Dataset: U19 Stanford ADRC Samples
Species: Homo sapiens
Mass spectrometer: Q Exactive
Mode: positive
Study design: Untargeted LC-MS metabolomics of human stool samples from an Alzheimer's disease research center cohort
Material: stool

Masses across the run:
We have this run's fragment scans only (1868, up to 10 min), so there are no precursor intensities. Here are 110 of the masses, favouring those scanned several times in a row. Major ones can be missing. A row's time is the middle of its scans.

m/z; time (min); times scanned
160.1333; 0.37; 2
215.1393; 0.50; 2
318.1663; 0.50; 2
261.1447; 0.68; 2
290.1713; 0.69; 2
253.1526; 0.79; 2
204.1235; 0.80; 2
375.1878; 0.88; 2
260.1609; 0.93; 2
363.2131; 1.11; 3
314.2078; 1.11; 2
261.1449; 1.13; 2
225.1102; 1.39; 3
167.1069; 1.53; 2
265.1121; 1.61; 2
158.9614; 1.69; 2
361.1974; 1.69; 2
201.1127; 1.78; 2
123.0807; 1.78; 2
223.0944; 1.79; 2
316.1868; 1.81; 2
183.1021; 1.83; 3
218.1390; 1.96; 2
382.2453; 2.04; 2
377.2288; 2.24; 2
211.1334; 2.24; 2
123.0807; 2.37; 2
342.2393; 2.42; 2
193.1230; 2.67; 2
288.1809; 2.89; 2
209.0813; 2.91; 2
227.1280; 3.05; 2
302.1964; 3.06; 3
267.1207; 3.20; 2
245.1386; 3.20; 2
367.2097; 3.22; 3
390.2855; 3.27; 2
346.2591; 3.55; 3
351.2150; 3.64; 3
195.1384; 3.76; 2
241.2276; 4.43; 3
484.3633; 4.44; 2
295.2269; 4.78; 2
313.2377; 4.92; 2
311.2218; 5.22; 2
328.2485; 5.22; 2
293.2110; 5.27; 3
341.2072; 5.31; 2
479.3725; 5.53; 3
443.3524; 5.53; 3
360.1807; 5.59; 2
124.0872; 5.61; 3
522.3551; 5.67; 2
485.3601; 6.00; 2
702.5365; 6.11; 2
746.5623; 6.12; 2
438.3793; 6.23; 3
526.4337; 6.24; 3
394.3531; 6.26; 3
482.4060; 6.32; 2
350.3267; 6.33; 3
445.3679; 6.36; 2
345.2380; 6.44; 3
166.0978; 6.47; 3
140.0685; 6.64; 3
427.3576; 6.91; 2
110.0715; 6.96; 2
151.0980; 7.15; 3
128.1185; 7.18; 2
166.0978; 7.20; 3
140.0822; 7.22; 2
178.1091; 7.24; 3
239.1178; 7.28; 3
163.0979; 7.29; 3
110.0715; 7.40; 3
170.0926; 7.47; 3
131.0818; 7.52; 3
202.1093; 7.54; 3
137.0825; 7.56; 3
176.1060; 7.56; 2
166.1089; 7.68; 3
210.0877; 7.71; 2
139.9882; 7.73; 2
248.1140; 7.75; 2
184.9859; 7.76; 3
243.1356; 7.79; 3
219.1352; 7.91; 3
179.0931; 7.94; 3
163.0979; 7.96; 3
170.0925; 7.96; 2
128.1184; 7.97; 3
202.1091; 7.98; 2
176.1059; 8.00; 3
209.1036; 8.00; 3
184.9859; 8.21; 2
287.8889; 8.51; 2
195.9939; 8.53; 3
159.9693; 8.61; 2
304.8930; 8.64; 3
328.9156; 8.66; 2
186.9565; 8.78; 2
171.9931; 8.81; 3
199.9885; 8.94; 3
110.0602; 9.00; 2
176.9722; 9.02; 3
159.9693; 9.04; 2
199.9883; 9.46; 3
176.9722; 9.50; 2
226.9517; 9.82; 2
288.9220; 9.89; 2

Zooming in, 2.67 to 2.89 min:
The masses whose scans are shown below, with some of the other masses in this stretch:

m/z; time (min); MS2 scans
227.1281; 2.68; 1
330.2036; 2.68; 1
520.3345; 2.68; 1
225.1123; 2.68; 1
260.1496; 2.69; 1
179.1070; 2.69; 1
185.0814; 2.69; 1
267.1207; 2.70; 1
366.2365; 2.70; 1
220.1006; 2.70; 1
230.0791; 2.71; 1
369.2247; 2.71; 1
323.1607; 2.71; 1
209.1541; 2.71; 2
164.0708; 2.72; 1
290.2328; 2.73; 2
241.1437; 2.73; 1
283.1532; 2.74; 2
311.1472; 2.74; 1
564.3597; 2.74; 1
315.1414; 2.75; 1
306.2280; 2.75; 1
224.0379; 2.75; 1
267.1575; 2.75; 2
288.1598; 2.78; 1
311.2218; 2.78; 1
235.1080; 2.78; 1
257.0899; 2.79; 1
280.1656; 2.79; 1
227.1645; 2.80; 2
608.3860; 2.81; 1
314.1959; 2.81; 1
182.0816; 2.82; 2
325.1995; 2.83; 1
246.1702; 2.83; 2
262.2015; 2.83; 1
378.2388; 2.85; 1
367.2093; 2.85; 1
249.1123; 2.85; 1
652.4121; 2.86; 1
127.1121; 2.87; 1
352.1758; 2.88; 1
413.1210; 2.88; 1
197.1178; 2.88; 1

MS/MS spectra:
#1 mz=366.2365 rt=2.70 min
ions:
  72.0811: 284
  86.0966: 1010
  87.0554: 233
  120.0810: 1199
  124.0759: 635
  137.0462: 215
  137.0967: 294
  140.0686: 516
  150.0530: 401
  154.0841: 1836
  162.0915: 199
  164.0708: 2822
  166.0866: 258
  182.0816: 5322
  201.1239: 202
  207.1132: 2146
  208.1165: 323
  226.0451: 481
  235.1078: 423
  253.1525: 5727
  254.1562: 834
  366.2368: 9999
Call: Likely formula C17H33N3O4 ([M+Na]+, ion C17H33N3NaO4+). Estimated probability 0.93. Class: Polypeptides.

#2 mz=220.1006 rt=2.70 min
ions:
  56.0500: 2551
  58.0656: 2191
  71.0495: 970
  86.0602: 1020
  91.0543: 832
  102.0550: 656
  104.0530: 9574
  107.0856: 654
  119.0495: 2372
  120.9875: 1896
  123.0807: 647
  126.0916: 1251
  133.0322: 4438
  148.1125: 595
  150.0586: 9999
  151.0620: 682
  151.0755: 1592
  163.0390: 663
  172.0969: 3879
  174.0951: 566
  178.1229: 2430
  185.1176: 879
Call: Likely formula C9H17NO3S ([M+H]+, ion C9H18NO3S+). Estimated probability 0.99. Class: Carboxylic acids and derivatives.
Candidates for C9H17NO3S [M+H]+, with the chance of each: Met-C4:0, CCCC(=O)NC(CCSC)C(=O)O 0.10 | other 0.90

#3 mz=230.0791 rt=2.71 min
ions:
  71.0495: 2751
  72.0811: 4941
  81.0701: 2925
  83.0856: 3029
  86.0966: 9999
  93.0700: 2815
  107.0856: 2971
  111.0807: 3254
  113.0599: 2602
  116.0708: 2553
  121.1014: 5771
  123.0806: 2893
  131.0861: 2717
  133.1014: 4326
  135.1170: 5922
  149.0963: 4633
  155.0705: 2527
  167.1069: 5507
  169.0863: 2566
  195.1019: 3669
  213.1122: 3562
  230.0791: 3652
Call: Likely formula C11H13NO3 ([M+Na]+, ion C11H13NNaO3+). Another ion of the same compound would help confirm this. Estimated probability 0.86.

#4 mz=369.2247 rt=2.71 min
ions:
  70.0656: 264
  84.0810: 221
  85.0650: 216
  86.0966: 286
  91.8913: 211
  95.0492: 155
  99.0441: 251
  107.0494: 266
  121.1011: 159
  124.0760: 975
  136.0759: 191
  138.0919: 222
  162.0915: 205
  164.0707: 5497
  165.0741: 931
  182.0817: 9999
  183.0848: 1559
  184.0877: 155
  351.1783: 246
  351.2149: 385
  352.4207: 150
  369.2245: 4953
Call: Best ion formula, uncertain: C18H34NaO6+. This scan alone may not settle the call. Much of the strong signal is not assigned to this ion.

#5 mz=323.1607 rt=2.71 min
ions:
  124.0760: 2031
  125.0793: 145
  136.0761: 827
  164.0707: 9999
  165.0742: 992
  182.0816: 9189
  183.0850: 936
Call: Best ion formula, uncertain: C16H23N2O5+. Estimated probability 0.51.

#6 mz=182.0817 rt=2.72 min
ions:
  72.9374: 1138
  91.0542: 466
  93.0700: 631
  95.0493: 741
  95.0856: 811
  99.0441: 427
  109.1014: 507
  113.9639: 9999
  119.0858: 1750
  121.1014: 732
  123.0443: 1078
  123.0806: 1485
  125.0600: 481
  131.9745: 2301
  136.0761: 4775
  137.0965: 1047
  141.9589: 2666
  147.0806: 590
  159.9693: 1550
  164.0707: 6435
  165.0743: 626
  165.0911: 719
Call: Likely formula C9H11NO3 ([M+H]+, ion C9H12NO3+). Much of the strong signal is not assigned to this ion.

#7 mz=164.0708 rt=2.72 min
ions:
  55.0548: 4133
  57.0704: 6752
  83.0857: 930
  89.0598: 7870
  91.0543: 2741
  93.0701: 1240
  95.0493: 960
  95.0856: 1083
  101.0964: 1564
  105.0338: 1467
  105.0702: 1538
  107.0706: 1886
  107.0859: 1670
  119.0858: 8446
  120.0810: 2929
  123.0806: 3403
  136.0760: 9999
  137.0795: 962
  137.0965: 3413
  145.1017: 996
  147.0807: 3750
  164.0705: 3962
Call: Ion formula C9H10NO2+; adduct and structure open.

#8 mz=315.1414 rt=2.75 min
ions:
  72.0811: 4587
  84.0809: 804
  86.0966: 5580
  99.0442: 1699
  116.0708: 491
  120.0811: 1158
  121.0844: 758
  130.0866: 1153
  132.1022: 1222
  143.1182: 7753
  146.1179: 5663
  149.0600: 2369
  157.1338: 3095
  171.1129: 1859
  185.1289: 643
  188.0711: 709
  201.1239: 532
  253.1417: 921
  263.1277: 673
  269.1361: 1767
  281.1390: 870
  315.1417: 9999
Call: Ranked ion formulas (unconfirmed): C11H19N6O5+, score 0.69. Top candidate: [M+H]+ of C11H18N6O5. Precursor loses CH2O2 to 269.1361. Small ions: 157.1338 C8H17N2O+, 146.1179 C7H16NO2+, 143.1182 C7H15N2O+, 86.0966 C5H12N+, 72.0811 C4H10N+. Often a marker: 86.0966 (leucine or isoleucine immonium); isomers are possible.

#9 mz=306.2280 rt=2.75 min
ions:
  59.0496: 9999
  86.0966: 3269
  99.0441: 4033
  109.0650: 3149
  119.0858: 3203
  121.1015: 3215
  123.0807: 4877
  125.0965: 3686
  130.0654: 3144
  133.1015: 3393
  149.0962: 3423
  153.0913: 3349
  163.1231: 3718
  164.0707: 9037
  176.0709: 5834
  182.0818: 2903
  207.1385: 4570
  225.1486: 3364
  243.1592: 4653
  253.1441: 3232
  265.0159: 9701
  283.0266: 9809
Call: Best ion formula, uncertain: C15H32NO5+. This scan alone may not settle the call. Estimated probability 0.76.

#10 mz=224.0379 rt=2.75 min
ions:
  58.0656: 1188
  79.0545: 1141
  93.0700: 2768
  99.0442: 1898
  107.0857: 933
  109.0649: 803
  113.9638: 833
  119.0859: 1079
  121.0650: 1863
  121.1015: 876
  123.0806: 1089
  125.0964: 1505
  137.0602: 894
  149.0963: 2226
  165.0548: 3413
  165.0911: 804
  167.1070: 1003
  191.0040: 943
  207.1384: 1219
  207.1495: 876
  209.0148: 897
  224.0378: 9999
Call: Best ion formula, uncertain: C10H10NO3S+. The call may need more than this one scan.

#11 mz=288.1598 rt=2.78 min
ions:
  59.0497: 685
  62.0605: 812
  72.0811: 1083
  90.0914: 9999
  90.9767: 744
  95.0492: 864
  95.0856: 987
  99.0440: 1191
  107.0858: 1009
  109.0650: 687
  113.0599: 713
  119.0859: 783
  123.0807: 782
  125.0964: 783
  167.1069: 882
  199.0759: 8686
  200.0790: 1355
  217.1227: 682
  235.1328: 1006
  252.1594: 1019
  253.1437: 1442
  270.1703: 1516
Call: Likely formula C17H21NO3 ([M+H]+, ion C17H22NO3+). Estimated probability 0.72.

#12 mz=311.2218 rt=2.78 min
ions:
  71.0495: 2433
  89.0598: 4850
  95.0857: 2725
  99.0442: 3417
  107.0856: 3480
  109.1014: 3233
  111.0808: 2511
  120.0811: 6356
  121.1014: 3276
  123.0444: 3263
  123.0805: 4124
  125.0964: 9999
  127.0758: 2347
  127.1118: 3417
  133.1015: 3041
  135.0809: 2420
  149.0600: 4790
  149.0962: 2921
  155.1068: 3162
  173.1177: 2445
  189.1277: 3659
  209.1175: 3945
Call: Small ions: 125.0964 C8H13O+, 123.0805 C8H11O+, 120.0811 C8H10N+, 107.0856 C8H11+, 89.0598 C4H9O2+. Often a marker: 120.0811 (phenylalanine immonium), 89.0598 (polyethylene glycol unit); isomers are possible.

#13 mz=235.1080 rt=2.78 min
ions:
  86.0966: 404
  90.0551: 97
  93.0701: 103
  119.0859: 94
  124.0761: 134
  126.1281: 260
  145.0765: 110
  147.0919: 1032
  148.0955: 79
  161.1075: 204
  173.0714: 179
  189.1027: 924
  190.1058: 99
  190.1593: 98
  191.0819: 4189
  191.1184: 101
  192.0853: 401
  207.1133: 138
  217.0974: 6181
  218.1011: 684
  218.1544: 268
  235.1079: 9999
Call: Ion formula C12H15N2O3+; adduct and structure open. Estimated probability 1.00.

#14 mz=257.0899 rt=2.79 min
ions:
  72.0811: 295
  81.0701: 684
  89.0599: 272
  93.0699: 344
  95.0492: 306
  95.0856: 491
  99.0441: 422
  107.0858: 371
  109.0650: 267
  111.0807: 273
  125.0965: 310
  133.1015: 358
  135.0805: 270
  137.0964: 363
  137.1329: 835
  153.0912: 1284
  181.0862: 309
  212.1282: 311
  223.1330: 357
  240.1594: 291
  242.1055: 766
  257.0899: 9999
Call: Likely formula C12H14N2O3 ([M+Na]+, ion C12H14N2NaO3+). This scan alone may not settle the call. Estimated probability 0.71.

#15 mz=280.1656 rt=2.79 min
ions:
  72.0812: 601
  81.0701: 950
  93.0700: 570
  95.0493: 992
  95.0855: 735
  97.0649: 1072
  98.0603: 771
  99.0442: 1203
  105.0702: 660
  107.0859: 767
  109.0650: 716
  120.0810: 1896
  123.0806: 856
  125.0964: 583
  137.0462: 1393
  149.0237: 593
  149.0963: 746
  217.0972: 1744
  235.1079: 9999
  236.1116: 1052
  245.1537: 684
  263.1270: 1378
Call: Best ion formula, uncertain: C14H22N3O3+. Estimated probability 0.61.

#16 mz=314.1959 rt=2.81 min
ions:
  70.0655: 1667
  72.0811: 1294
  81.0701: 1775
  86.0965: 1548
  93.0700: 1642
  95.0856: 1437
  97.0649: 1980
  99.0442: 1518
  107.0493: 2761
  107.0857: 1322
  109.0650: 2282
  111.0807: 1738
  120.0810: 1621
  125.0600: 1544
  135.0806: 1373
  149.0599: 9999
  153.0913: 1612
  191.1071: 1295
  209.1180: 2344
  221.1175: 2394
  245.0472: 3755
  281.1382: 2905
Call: Best ion formula, uncertain: C16H28NO5+. This scan alone may not settle the call. Estimated probability 0.73.

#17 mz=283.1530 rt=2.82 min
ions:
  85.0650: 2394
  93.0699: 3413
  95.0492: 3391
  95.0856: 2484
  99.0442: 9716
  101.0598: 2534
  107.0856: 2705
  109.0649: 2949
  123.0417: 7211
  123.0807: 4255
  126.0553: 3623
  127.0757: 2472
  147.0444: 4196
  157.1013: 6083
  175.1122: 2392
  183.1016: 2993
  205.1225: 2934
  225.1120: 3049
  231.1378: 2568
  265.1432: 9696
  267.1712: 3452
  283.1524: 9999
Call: Precursor loses H2O to 265.1432. Small ions: 157.1013 C12H13+, 123.0807 C8H11O+, 99.0442 C5H7O2+, 95.0492 C6H7O+, 93.0699 C7H9+.

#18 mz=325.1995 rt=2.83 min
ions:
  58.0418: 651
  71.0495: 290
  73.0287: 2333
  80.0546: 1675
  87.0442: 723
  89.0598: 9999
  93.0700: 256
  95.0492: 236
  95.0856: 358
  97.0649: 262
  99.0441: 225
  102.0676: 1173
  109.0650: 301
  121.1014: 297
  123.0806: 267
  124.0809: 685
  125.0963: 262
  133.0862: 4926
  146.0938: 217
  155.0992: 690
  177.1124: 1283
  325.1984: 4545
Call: Small ions: 133.0862 C6H13O3+, 89.0598 C4H9O2+, 87.0442 C4H7O2+, 73.0287 C3H5O2+. Often a marker: 133.0862 (polyethylene glycol unit), 89.0598 (polyethylene glycol unit); isomers are possible.

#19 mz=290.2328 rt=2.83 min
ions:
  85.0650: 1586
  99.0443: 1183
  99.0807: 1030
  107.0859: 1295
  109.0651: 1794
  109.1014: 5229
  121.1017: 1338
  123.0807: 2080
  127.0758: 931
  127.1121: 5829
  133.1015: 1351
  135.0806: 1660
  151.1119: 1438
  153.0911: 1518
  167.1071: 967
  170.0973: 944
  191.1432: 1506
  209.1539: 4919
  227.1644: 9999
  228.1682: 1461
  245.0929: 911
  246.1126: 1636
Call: Likely formula C15H28O4 ([M+NH4]+, ion C15H32NO4+). Estimated probability 0.83.

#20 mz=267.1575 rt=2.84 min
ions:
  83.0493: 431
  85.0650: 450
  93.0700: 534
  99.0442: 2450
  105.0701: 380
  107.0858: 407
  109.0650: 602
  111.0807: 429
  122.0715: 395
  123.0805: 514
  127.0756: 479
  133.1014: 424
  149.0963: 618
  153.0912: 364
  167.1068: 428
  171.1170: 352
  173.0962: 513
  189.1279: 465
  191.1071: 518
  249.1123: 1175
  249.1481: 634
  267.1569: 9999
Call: Likely formula C13H24O4 ([M+Na]+, ion C13H24NaO4+). This scan alone may not settle the call. Estimated probability 0.71.

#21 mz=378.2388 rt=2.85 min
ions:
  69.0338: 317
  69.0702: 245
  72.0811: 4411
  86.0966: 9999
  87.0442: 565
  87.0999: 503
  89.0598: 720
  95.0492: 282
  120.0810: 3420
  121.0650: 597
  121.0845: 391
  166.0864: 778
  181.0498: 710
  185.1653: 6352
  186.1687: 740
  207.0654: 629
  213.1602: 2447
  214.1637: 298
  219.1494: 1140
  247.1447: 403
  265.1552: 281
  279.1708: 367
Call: Likely formula C20H31N3O4 ([M+H]+, ion C20H32N3O4+). Estimated probability 0.97. Class: Polypeptides.
Candidates for C20H31N3O4 [M+H]+, with the chance of each: Val-Leu-Phe, CC(C)CC(NC(=O)C(N)C(C)C)C(=O)NC(Cc1ccccc1)C(=O)O 0.19 | Val-Ile-Phe, CCC(C)C(NC(=O)C(N)C(C)C)C(=O)NC(Cc1ccccc1)C(=O)O 0.08 | other 0.73

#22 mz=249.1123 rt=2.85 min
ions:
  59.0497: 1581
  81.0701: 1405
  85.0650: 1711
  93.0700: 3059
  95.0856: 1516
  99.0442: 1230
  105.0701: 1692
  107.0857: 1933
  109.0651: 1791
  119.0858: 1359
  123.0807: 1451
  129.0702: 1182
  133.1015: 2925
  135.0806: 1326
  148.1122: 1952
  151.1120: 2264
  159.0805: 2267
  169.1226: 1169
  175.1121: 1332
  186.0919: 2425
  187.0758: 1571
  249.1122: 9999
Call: Best ion formula, uncertain: C14H17O4+. Estimated probability 0.76.

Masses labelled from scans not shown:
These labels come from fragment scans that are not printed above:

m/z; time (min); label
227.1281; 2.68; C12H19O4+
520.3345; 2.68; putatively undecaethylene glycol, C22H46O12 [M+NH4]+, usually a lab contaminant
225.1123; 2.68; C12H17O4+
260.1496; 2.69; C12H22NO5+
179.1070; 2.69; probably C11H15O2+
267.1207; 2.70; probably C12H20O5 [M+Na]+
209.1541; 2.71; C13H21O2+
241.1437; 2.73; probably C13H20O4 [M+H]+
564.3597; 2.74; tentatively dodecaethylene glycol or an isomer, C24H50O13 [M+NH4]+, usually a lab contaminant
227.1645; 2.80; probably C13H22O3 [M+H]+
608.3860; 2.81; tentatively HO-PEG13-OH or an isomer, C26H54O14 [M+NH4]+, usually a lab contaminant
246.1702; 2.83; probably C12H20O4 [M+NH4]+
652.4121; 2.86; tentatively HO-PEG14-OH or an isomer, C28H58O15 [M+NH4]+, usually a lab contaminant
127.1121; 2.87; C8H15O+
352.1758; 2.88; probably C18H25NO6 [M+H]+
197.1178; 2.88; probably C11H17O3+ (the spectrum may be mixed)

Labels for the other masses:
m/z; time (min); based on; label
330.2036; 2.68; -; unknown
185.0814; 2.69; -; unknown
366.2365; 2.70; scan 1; probably C17H33N3O4 [M+Na]+
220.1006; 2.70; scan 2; probably C9H17NO3S [M+H]+
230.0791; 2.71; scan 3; probably C11H13NO3 [M+Na]+
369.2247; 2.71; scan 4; tentatively C18H34NaO6+ (the spectrum may be mixed)
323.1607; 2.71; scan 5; tentatively C16H23N2O5+
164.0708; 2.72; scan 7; probably C9H10NO2+
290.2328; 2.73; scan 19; probably C15H28O4 [M+NH4]+
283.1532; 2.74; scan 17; unknown
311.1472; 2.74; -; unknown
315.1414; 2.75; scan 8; unknown
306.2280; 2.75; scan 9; tentatively C15H32NO5+
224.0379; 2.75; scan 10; tentatively C10H10NO3S+
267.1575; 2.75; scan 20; probably C13H24O4 [M+Na]+
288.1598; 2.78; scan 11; probably C17H21NO3 [M+H]+
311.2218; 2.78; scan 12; unknown
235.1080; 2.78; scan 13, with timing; probably [M+H]+ of the molecule that gives 257.0899 (C12H14N2O3)
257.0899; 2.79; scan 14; probably C12H14N2O3 [M+Na]+
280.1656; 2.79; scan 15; tentatively C14H22N3O3+
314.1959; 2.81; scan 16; tentatively C16H28NO5+
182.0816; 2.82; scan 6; probably C9H11NO3 [M+H]+ (the spectrum may be mixed)
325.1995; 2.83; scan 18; unknown
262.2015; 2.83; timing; probably [M+NH4]+ of the molecule that gives 267.1575 (C13H24O4)
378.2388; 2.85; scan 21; probably C20H31N3O4 [M+H]+
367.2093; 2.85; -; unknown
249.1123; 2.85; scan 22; tentatively C14H17O4+
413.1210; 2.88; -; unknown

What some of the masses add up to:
- At 2.75 min, 2 masses probably come from one molecule, C13H24O4: 267.1575 [M+Na]+ and 262.2015 [M+NH4]+.
- At 2.79 min, 2 masses probably come from one molecule, C12H14N2O3: 257.0899 [M+Na]+ and 235.1080 [M+H]+.